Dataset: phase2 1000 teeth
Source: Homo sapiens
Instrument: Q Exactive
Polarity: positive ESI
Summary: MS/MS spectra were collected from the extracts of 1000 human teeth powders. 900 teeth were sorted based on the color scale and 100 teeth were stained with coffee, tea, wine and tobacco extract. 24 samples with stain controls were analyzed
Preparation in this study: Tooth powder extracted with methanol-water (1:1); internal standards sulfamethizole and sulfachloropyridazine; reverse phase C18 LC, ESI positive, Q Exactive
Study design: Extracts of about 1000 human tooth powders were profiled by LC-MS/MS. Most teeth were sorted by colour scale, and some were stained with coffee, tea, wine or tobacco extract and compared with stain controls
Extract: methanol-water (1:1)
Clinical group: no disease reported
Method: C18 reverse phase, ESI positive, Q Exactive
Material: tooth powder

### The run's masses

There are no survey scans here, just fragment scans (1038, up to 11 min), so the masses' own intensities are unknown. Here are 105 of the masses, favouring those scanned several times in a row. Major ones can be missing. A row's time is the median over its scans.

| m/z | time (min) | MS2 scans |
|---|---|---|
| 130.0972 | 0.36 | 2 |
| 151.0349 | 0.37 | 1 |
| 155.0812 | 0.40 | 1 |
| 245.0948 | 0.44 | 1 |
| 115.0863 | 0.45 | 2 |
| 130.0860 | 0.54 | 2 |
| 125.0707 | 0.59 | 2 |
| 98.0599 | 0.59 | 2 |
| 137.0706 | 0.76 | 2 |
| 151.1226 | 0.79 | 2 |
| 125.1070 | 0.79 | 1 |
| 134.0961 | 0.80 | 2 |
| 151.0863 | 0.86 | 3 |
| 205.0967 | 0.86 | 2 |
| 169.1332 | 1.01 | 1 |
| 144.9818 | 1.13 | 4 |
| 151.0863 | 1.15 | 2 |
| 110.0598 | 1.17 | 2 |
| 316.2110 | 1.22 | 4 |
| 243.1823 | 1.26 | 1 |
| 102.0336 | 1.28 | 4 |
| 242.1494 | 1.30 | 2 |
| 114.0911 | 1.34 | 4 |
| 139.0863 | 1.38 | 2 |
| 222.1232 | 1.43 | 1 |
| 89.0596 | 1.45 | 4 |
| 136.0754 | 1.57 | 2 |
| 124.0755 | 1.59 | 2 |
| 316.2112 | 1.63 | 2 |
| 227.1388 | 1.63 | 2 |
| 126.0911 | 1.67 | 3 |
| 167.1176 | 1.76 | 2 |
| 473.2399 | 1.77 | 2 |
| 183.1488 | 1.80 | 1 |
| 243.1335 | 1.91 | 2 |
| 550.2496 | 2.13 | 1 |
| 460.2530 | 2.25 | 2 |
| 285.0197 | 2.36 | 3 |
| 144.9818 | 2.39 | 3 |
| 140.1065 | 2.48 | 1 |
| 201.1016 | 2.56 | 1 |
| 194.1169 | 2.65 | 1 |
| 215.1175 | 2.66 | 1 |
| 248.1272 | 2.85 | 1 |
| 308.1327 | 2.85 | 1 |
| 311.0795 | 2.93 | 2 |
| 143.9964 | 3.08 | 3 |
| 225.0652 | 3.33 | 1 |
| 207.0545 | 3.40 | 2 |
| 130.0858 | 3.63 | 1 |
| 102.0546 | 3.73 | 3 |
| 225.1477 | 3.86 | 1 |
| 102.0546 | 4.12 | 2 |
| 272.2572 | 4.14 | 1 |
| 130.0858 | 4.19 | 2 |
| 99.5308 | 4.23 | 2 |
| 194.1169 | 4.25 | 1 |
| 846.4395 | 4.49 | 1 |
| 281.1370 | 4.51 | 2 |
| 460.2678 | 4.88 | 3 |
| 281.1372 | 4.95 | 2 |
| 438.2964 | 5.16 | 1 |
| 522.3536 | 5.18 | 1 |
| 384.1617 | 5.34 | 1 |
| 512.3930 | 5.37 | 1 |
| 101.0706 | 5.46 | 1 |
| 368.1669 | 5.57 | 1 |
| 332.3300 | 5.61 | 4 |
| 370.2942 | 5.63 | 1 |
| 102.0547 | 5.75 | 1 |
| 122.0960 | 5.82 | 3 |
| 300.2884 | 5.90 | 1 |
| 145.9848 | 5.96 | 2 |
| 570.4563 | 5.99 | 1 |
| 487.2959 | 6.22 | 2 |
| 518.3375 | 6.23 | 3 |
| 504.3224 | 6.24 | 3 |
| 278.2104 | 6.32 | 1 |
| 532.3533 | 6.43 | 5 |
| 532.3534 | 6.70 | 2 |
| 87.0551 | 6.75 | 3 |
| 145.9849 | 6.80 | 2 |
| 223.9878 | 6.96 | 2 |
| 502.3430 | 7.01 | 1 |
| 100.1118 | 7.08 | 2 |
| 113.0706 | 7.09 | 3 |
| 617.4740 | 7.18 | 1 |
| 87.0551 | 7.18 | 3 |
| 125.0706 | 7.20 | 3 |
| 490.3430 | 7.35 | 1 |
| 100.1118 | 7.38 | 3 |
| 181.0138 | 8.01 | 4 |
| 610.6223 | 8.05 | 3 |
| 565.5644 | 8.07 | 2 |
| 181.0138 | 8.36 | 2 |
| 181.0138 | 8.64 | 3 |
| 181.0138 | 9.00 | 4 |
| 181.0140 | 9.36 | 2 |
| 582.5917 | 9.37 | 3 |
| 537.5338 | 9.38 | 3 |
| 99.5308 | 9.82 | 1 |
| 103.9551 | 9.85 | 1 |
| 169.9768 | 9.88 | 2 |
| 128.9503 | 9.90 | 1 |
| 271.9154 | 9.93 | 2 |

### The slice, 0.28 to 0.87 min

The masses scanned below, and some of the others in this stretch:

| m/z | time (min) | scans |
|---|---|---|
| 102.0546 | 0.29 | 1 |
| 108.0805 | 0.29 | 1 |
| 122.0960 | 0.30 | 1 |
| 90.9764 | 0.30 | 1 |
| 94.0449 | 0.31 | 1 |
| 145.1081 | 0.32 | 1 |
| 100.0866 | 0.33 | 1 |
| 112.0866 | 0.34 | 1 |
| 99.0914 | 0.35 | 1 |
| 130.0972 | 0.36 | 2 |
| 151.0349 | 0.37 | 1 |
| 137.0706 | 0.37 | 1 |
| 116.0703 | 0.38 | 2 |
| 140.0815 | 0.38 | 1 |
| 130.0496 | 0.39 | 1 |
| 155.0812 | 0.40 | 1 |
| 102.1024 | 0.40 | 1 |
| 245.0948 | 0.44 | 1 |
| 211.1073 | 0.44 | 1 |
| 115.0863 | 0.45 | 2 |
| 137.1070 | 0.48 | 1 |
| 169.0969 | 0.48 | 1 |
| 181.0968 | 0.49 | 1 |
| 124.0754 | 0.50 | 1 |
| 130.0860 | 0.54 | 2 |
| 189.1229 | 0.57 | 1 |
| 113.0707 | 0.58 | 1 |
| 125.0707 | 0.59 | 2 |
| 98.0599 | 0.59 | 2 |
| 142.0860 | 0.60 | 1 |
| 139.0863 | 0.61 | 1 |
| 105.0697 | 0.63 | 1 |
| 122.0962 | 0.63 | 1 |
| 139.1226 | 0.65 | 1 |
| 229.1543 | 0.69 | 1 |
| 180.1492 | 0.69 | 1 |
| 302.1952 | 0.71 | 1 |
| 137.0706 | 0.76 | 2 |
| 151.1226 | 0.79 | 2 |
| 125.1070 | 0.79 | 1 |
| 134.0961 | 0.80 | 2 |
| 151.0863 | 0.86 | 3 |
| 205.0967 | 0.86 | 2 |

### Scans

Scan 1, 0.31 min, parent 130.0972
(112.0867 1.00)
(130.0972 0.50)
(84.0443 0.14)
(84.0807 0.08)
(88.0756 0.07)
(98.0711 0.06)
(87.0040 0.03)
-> The ion is C5H12N3O+.
Peak assignments: 84.0443: C4H6NO+ loss of CH6N2 | 88.0756: C4H10NO+ loss of CH2N2 | 98.0711: C4H8N3+ loss of CH4O | 112.0867: C5H10N3+ loss of H2O | 130.0972: C5H12N3O+ (precursor)
Possible structures for C5H11N3O [M+H]+ (probability): 4-guanidinobutanal, N=C(N)NCCCC=O 0.25 | 2-hydroxypyrrolidine-1-carboximidamide, N=C(N)N1CCCC1O 0.09 | CN1C(N)=NCCC1O (in silico) 0.04 | 2-(4,5-dihydro-1H-imidazol-2-ylamino)ethanol, OCCNC1=NCCN1 0.04 | 2-(2-amino-4,5-dihydroimidazol-1-yl)ethanol, NC1=NCCN1CCO 0.04 | not listed 0.54

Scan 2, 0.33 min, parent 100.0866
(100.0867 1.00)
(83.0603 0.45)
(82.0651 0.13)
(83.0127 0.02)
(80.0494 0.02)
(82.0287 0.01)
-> C4H10N3+; most likely C4H9N3 as [M+H]+. No structure assigned.
Peak assignments: 83.0603: C4H7N2+ loss of NH3 | 100.0867: C4H10N3+ (precursor)

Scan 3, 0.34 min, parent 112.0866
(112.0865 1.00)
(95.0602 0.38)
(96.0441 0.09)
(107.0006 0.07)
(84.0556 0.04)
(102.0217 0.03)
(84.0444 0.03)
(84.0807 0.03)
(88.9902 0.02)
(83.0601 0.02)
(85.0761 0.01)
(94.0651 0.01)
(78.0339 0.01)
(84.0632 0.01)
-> C5H10N3+; most likely C5H9N3 as [M+H]+. No structure assigned.
Peak assignments: 83.0601: C4H7N2+ loss of CH3N | 84.0556: C3H6N3+ loss of C2H4 | 95.0602: C5H7N2+ loss of NH3 | 112.0865: C5H10N3+ (precursor)
Possible structures for C5H9N3 [M+H]+ (probability): Histamine, NCCc1c[nH]cn1 0.41 | not listed 0.59

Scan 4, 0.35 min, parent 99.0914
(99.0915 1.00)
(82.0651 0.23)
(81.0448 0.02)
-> The ion is C5H11N2+. May be an in-source fragment.
Peak assignments: 82.0651: C5H8N+ loss of NH3 | 99.0915: C5H11N2+ (precursor)

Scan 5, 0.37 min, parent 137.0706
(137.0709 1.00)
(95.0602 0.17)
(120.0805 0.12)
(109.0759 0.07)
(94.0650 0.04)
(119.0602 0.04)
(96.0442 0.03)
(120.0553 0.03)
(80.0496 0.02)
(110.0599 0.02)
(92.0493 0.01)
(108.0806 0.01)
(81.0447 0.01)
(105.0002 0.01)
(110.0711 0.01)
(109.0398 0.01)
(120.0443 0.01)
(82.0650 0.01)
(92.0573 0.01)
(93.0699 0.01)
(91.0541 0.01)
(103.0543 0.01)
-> The ion is C7H9N2O+.
Peak assignments: 80.0496: C5H6N+ loss of C2H3NO | 81.0447: C4H5N2+ loss of C3H4O | 82.0650: C5H8N+ loss of C2HNO | 92.0493: C6H6N+ loss of CH3NO | 94.0650: C6H8N+ loss of HNCO | 95.0602: C5H7N2+ loss of C2H2O | 96.0442: C5H6NO+ loss of C2H3N | 109.0398: C5H5N2O+ loss of C2H4 | 109.0759: C6H9N2+ loss of CO | 110.0599: C6H8NO+ loss of HCN | 119.0602: C7H7N2+ loss of H2O | 120.0443: C7H6NO+ loss of NH3 | 137.0709: C7H9N2O+ (precursor)

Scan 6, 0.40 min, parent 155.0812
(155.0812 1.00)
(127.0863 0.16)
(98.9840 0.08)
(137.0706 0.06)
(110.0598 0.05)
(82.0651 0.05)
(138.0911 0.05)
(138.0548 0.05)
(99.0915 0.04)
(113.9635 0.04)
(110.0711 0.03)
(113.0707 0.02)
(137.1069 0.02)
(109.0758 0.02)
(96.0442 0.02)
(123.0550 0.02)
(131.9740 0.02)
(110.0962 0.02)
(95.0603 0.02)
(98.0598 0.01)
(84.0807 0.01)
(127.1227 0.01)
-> [M+H]+ of C7H10N2O2; probably Cyclo-prolylglycine, O=C1NCC(=O)N2CCCC12 or a near isomer.
Peak assignments: 82.0651: C5H8N+ loss of C2H3NO2 | 84.0807: C5H10N+ loss of C2HNO2 | 95.0603: C5H7N2+ loss of C2H4O2 | 96.0442: C5H6NO+ loss of C2H5NO | 98.0598: C5H8NO+ loss of C2H3NO | 99.0915: C5H11N2+ loss of C2O2 | 109.0758: C6H9N2+ loss of CH2O2 | 110.0598: C6H8NO+ loss of CH3NO | 113.0707: C5H9N2O+ loss of C2H2O | 123.0550: C6H7N2O+ loss of CH4O | 127.0863: C6H11N2O+ loss of CO | 137.0706: C7H9N2O+ loss of H2O | 138.0548: C7H8NO2+ loss of NH3 | 155.0812: C7H11N2O2+ (precursor)

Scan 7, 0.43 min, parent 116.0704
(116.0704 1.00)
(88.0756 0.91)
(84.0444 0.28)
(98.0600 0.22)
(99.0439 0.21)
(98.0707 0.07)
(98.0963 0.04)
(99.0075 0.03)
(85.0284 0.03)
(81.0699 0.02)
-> The ion is C5H10NO2+.
Peak assignments: 84.0444: C4H6NO+ loss of CH4O | 88.0756: C4H10NO+ loss of CO | 98.0600: C5H8NO+ loss of H2O | 99.0439: C5H7O2+ loss of NH3 | 116.0704: C5H10NO2+ (precursor)

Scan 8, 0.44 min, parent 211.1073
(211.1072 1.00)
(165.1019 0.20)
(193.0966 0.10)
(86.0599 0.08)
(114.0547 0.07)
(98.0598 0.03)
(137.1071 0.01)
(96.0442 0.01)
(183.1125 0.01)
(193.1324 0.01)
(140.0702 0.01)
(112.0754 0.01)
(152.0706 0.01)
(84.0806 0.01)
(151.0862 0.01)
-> The ion is C10H15N2O3+. Class: Carboxylic acids and derivatives.
Peak assignments: 86.0599: C4H8NO+ loss of C6H7NO2 | 96.0442: C5H6NO+ loss of C5H9NO2 | 98.0598: C5H8NO+ loss of C5H7NO2 | 114.0547: C5H8NO2+ loss of C5H7NO | 137.1071: C8H13N2+ loss of C2H2O3 | 140.0702: C7H10NO2+ loss of C3H5NO | 165.1019: C9H13N2O+ loss of CH2O2 | 183.1125: C9H15N2O2+ loss of CO | 193.0966: C10H13N2O2+ loss of H2O | 211.1072: C10H15N2O3+ (precursor)
Possible structures for C10H14N2O3 [M+H]+ (probability): Pelopurin A, O=C1C2CCCN2C(=O)C2(O)CCCN12 0.24 | Cyclic-Pro-hyp, O=C1C2CC(O)CN2C(=O)C2CCCN12 0.16 | C=CCC1C(=O)N2CCCC2C(=O)N1O 0.10 | not listed 0.50

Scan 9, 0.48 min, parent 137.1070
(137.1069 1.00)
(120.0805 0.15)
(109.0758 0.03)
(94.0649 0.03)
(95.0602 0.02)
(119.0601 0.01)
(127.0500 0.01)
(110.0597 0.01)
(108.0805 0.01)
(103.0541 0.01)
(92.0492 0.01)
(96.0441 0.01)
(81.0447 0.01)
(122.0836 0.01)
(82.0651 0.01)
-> The ion is C8H13N2+.
Peak assignments: 81.0447: C4H5N2+ loss of C4H8 | 82.0651: C5H8N+ loss of C3H5N | 92.0492: C6H6N+ loss of C2H7N | 94.0649: C6H8N+ loss of C2H5N | 95.0602: C5H7N2+ loss of C3H6 | 108.0805: C7H10N+ loss of CH3N | 109.0758: C6H9N2+ loss of C2H4 | 120.0805: C8H10N+ loss of NH3 | 137.1069: C8H13N2+ (precursor)

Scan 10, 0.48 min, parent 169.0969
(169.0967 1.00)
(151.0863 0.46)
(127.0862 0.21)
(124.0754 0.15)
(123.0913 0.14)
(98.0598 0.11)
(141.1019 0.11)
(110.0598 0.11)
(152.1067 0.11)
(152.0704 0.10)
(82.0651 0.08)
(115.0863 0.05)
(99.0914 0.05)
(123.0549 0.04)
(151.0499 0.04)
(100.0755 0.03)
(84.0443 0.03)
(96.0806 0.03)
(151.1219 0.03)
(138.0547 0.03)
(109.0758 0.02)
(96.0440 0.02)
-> The ion is C8H13N2O2+.
Peak assignments: 82.0651: C5H8N+ loss of C3H5NO2 | 84.0443: C4H6NO+ loss of C4H7NO | 96.0440: C5H6NO+ loss of C3H7NO | 96.0806: C6H10N+ loss of C2H3NO2 | 98.0598: C5H8NO+ loss of C3H5NO | 99.0914: C5H11N2+ loss of C3H2O2 | 100.0755: C5H10NO+ loss of C3H3NO | 109.0758: C6H9N2+ loss of C2H4O2 | 110.0598: C6H8NO+ loss of C2H5NO | 115.0863: C5H11N2O+ loss of C3H2O | 123.0549: C6H7N2O+ loss of C2H6O | 123.0913: C7H11N2+ loss of CH2O2 | 124.0754: C7H10NO+ loss of CH3NO | 127.0862: C6H11N2O+ loss of C2H2O | 138.0547: C7H8NO2+ loss of CH5N | 141.1019: C7H13N2O+ loss of CO | 151.0863: C8H11N2O+ loss of H2O | 152.0704: C8H10NO2+ loss of NH3 | 169.0967: C8H13N2O2+ (precursor)

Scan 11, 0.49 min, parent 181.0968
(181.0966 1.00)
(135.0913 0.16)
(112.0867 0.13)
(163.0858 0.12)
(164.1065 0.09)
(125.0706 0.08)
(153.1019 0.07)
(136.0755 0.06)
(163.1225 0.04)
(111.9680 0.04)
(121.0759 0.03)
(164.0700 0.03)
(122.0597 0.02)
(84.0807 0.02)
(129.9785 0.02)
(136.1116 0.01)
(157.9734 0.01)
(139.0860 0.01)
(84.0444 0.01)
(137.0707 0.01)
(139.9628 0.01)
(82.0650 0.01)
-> The ion is C9H13N2O2+.
Peak assignments: 82.0650: C5H8N+ loss of C4H5NO2 | 84.0444: C4H6NO+ loss of C5H7NO | 84.0807: C5H10N+ loss of C4H3NO2 | 121.0759: C7H9N2+ loss of C2H4O2 | 122.0597: C7H8NO+ loss of C2H5NO | 125.0706: C6H9N2O+ loss of C3H4O | 135.0913: C8H11N2+ loss of CH2O2 | 136.0755: C8H10NO+ loss of CH3NO | 137.0707: C7H9N2O+ loss of C2H4O | 139.0860: C7H11N2O+ loss of C2H2O | 153.1019: C8H13N2O+ loss of CO | 163.0858: C9H11N2O+ loss of H2O | 164.0700: C9H10NO2+ loss of NH3 | 181.0966: C9H13N2O2+ (precursor)

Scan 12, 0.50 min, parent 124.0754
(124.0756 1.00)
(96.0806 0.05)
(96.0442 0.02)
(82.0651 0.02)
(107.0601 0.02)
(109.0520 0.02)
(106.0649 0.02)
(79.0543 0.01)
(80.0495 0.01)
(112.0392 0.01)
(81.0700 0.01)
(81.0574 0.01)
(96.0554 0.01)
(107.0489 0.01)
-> The ion is C7H10NO+.
Peak assignments: 79.0543: C6H7+ loss of CH3NO | 80.0495: C5H6N+ loss of C2H4O | 81.0700: C6H9+ loss of HNCO | 82.0651: C5H8N+ loss of C2H2O | 96.0442: C5H6NO+ loss of C2H4 | 96.0806: C6H10N+ loss of CO | 106.0649: C7H8N+ loss of H2O | 107.0489: C7H7O+ loss of NH3 | 109.0520: C6H7NO+• | 124.0756: C7H10NO+ (precursor)

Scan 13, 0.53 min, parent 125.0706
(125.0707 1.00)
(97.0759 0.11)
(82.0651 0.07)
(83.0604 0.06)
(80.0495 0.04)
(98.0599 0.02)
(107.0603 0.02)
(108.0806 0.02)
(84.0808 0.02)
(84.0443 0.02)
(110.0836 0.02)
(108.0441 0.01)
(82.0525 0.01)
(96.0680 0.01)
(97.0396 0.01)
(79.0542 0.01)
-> The ion is C6H9N2O+.
Peak assignments: 80.0495: C5H6N+ loss of CH3NO | 82.0651: C5H8N+ loss of HNCO | 83.0604: C4H7N2+ loss of C2H2O | 84.0443: C4H6NO+ loss of C2H3N | 97.0396: C4H5N2O+ loss of C2H4 | 97.0759: C5H9N2+ loss of CO | 98.0599: C5H8NO+ loss of HCN | 107.0603: C6H7N2+ loss of H2O | 108.0441: C6H6NO+ loss of NH3 | 125.0707: C6H9N2O+ (precursor)

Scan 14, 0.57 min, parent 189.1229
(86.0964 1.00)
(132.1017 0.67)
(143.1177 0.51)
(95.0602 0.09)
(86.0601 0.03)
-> C8H17N2O3+; most likely C8H16N2O3 as [M+H]+. No structure assigned. Class: Carboxylic acids and derivatives.
Peak assignments: 86.0964: C5H12N+ loss of C3H5NO3 | 95.0602: C5H7N2+ | 132.1017: C6H14NO2+ loss of C2H3NO | 143.1177: C7H15N2O+ loss of CH2O2
Possible structures for C8H16N2O3 [M+H]+ (probability): Gly-Ile, CCC(C)C(NC(=O)CN)C(=O)O 0.16 | Gly-Leu, CC(C)CC(NC(=O)CN)C(=O)O 0.12 | not listed 0.72

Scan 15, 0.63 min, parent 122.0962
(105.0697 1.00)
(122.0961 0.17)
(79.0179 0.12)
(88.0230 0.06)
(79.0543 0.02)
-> The ion is C8H12N+. Class: Benzene and substituted derivatives.
Peak assignments: 105.0697: C8H9+ loss of NH3 | 122.0961: C8H12N+ (precursor)

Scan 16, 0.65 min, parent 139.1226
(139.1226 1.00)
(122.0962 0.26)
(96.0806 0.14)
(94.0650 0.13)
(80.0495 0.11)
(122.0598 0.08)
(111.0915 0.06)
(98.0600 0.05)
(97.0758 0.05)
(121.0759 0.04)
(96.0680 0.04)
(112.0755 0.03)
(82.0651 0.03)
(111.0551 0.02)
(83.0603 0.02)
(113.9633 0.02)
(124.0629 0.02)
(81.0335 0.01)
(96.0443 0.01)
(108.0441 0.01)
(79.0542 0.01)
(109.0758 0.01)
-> C8H15N2+; most likely C8H14N2 as [M+H]+. No structure assigned.
Peak assignments: 79.0542: C6H7+ loss of C2H8N2 | 80.0495: C5H6N+ loss of C3H9N | 82.0651: C5H8N+ loss of C3H7N | 83.0603: C4H7N2+ loss of C4H8 | 94.0650: C6H8N+ loss of C2H7N | 96.0806: C6H10N+ loss of C2H5N | 97.0758: C5H9N2+ loss of C3H6 | 109.0758: C6H9N2+ loss of C2H6 | 111.0915: C6H11N2+ loss of C2H4 | 122.0962: C8H12N+ loss of NH3 | 139.1226: C8H15N2+ (precursor)

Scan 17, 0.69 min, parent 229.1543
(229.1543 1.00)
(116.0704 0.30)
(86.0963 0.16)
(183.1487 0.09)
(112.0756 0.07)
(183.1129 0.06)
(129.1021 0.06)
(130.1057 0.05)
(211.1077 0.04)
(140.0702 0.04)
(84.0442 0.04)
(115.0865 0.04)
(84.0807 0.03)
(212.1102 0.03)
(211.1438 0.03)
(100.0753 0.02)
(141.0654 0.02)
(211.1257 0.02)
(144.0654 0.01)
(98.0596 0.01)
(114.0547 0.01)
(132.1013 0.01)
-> C11H21N2O3+; most likely C11H20N2O3 as [M+H]+. No structure assigned. Class: Carboxylic acids and derivatives.
Peak assignments: 84.0442: C4H6NO+ loss of C7H15NO2 | 84.0807: C5H10N+ loss of C6H11NO3 | 86.0963: C5H12N+ loss of C6H9NO3 | 98.0596: C5H8NO+ loss of C6H13NO2 | 100.0753: C5H10NO+ loss of C6H11NO2 | 112.0756: C6H10NO+ loss of C5H11NO2 | 115.0865: C5H11N2O+ loss of C6H10O2 | 116.0704: C5H10NO2+ loss of C6H11NO | 129.1021: C6H13N2O+ loss of C5H8O2 | 140.0702: C7H10NO2+ loss of C4H11NO | 141.0654: C6H9N2O2+ loss of C5H12O | 144.0654: C6H10NO3+ loss of C5H11N | 183.1129: C9H15N2O2+ loss of C2H6O | 183.1487: C10H19N2O+ loss of CH2O2 | 211.1438: C11H19N2O2+ loss of H2O | 229.1543: C11H21N2O3+ (precursor)
Possible structures for C11H20N2O3 [M+H]+ (probability): Leucylproline, CC(C)CC(N)C(=O)N1CCCC1C(=O)O 0.05 | Pro-ile, CCC(C)C(NC(=O)C1CCCN1)C(=O)O 0.04 | H-Ile-Pro-OH, CCC(C)C(N)C(=O)N1CCCC1C(=O)O 0.04 | not listed 0.87

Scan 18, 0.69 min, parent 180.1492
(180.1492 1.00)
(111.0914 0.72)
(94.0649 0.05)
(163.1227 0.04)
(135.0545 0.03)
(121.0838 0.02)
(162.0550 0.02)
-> The ion is C10H18N3+.
Peak assignments: 94.0649: C6H8N+ loss of C4H10N2 | 111.0914: C6H11N2+ loss of C4H7N | 163.1227: C10H15N2+ loss of NH3 | 180.1492: C10H18N3+ (precursor)

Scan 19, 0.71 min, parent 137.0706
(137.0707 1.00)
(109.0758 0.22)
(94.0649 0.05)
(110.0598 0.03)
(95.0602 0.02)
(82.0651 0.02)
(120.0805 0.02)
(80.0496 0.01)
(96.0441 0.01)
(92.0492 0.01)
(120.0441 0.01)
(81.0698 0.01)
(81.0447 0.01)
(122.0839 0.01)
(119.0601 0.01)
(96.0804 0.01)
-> The ion is C7H9N2O+.
Peak assignments: 80.0496: C5H6N+ loss of C2H3NO | 82.0651: C5H8N+ loss of C2HNO | 94.0649: C6H8N+ loss of HNCO | 95.0602: C5H7N2+ loss of C2H2O | 96.0441: C5H6NO+ loss of C2H3N | 109.0758: C6H9N2+ loss of CO | 110.0598: C6H8NO+ loss of HCN | 137.0707: C7H9N2O+ (precursor)

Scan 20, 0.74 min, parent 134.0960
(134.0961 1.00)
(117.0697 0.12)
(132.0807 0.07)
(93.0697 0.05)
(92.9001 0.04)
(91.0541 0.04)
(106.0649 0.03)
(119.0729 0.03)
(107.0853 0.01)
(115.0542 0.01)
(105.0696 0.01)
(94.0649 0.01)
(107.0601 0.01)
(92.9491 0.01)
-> The ion is C9H12N+.
Peak assignments: 91.0541: C7H7+ loss of C2H5N | 93.0697: C7H9+ loss of C2H3N | 94.0649: C6H8N+ loss of C3H4 | 105.0696: C8H9+ loss of CH3N | 106.0649: C7H8N+ loss of C2H4 | 107.0853: C8H11+ loss of HCN | 117.0697: C9H9+ loss of NH3 | 134.0961: C9H12N+ (precursor)

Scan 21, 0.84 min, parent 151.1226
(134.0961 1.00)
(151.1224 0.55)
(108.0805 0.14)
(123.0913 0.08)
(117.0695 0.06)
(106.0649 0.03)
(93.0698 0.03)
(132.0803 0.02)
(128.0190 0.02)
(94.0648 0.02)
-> The ion is C9H15N2+.
Peak assignments: 108.0805: C7H10N+ loss of C2H5N | 123.0913: C7H11N2+ loss of C2H4 | 134.0961: C9H12N+ loss of NH3 | 151.1224: C9H15N2+ (precursor)

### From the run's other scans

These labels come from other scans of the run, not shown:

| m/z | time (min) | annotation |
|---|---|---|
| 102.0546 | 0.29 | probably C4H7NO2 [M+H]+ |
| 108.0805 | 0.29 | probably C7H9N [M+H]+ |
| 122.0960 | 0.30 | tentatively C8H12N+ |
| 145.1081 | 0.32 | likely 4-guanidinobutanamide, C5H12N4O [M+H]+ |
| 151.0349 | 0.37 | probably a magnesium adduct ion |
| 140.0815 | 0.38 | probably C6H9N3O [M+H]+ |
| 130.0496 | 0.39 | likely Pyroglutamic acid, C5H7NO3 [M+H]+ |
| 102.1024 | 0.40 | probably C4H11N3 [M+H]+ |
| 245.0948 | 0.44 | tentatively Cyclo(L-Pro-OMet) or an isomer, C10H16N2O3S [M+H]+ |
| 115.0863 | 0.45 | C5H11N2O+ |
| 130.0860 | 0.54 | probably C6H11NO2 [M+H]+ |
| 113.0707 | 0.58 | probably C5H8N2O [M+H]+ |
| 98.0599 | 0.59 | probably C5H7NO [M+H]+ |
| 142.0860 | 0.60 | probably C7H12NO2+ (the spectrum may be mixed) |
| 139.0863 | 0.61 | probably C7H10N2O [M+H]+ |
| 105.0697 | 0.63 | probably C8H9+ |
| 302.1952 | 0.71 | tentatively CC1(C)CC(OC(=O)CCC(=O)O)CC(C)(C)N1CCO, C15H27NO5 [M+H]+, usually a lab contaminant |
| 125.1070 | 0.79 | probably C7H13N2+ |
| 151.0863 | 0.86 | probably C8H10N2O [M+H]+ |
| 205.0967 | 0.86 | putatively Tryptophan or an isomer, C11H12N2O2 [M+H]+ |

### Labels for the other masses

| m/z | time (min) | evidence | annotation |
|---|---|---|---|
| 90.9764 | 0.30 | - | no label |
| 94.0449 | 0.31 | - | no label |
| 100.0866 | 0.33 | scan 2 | probably C4H9N3 [M+H]+ |
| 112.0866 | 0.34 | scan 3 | probably C5H9N3 [M+H]+ |
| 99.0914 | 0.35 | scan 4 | C5H11N2+ |
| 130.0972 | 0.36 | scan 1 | C5H12N3O+ |
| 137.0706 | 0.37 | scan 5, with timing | probably [M+H-H2O]+ of the molecule that gives 155.0812 (likely Cyclo-prolylglycine or an isomer) |
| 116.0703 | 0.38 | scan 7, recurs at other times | C5H10NO2+ (perhaps background, or a peak's tail) |
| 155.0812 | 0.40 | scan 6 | likely Cyclo-prolylglycine or an isomer, C7H10N2O2 [M+H]+ |
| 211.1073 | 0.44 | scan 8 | C10H15N2O3+ |
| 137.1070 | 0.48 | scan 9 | C8H13N2+ |
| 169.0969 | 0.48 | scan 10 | C8H13N2O2+ |
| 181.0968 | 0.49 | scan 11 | C9H13N2O2+ |
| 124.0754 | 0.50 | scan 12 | C7H10NO+ |
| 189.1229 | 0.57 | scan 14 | probably C8H16N2O3 [M+H]+ |
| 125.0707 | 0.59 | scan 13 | C6H9N2O+ |
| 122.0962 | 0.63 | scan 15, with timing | probably [M+H-NH3]+ of the molecule that gives 139.1226 (C8H14N2) |
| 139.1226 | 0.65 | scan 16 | probably C8H14N2 [M+H]+ |
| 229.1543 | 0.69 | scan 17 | probably C11H20N2O3 [M+H]+ |
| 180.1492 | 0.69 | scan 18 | C10H18N3+ |
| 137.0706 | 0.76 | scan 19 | C7H9N2O+ |
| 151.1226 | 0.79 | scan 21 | C9H15N2+ |
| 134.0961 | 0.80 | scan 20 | C9H12N+ |

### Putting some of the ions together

- At 0.40 min, 2 masses probably come from one molecule, likely Cyclo-prolylglycine or an isomer (C7H10N2O2): 155.0812 [M+H]+ and 137.0706 [M+H-H2O]+.
- At 0.65 min, 2 masses probably come from one molecule, C8H14N2: 139.1226 [M+H]+ and 122.0962 [M+H-NH3]+.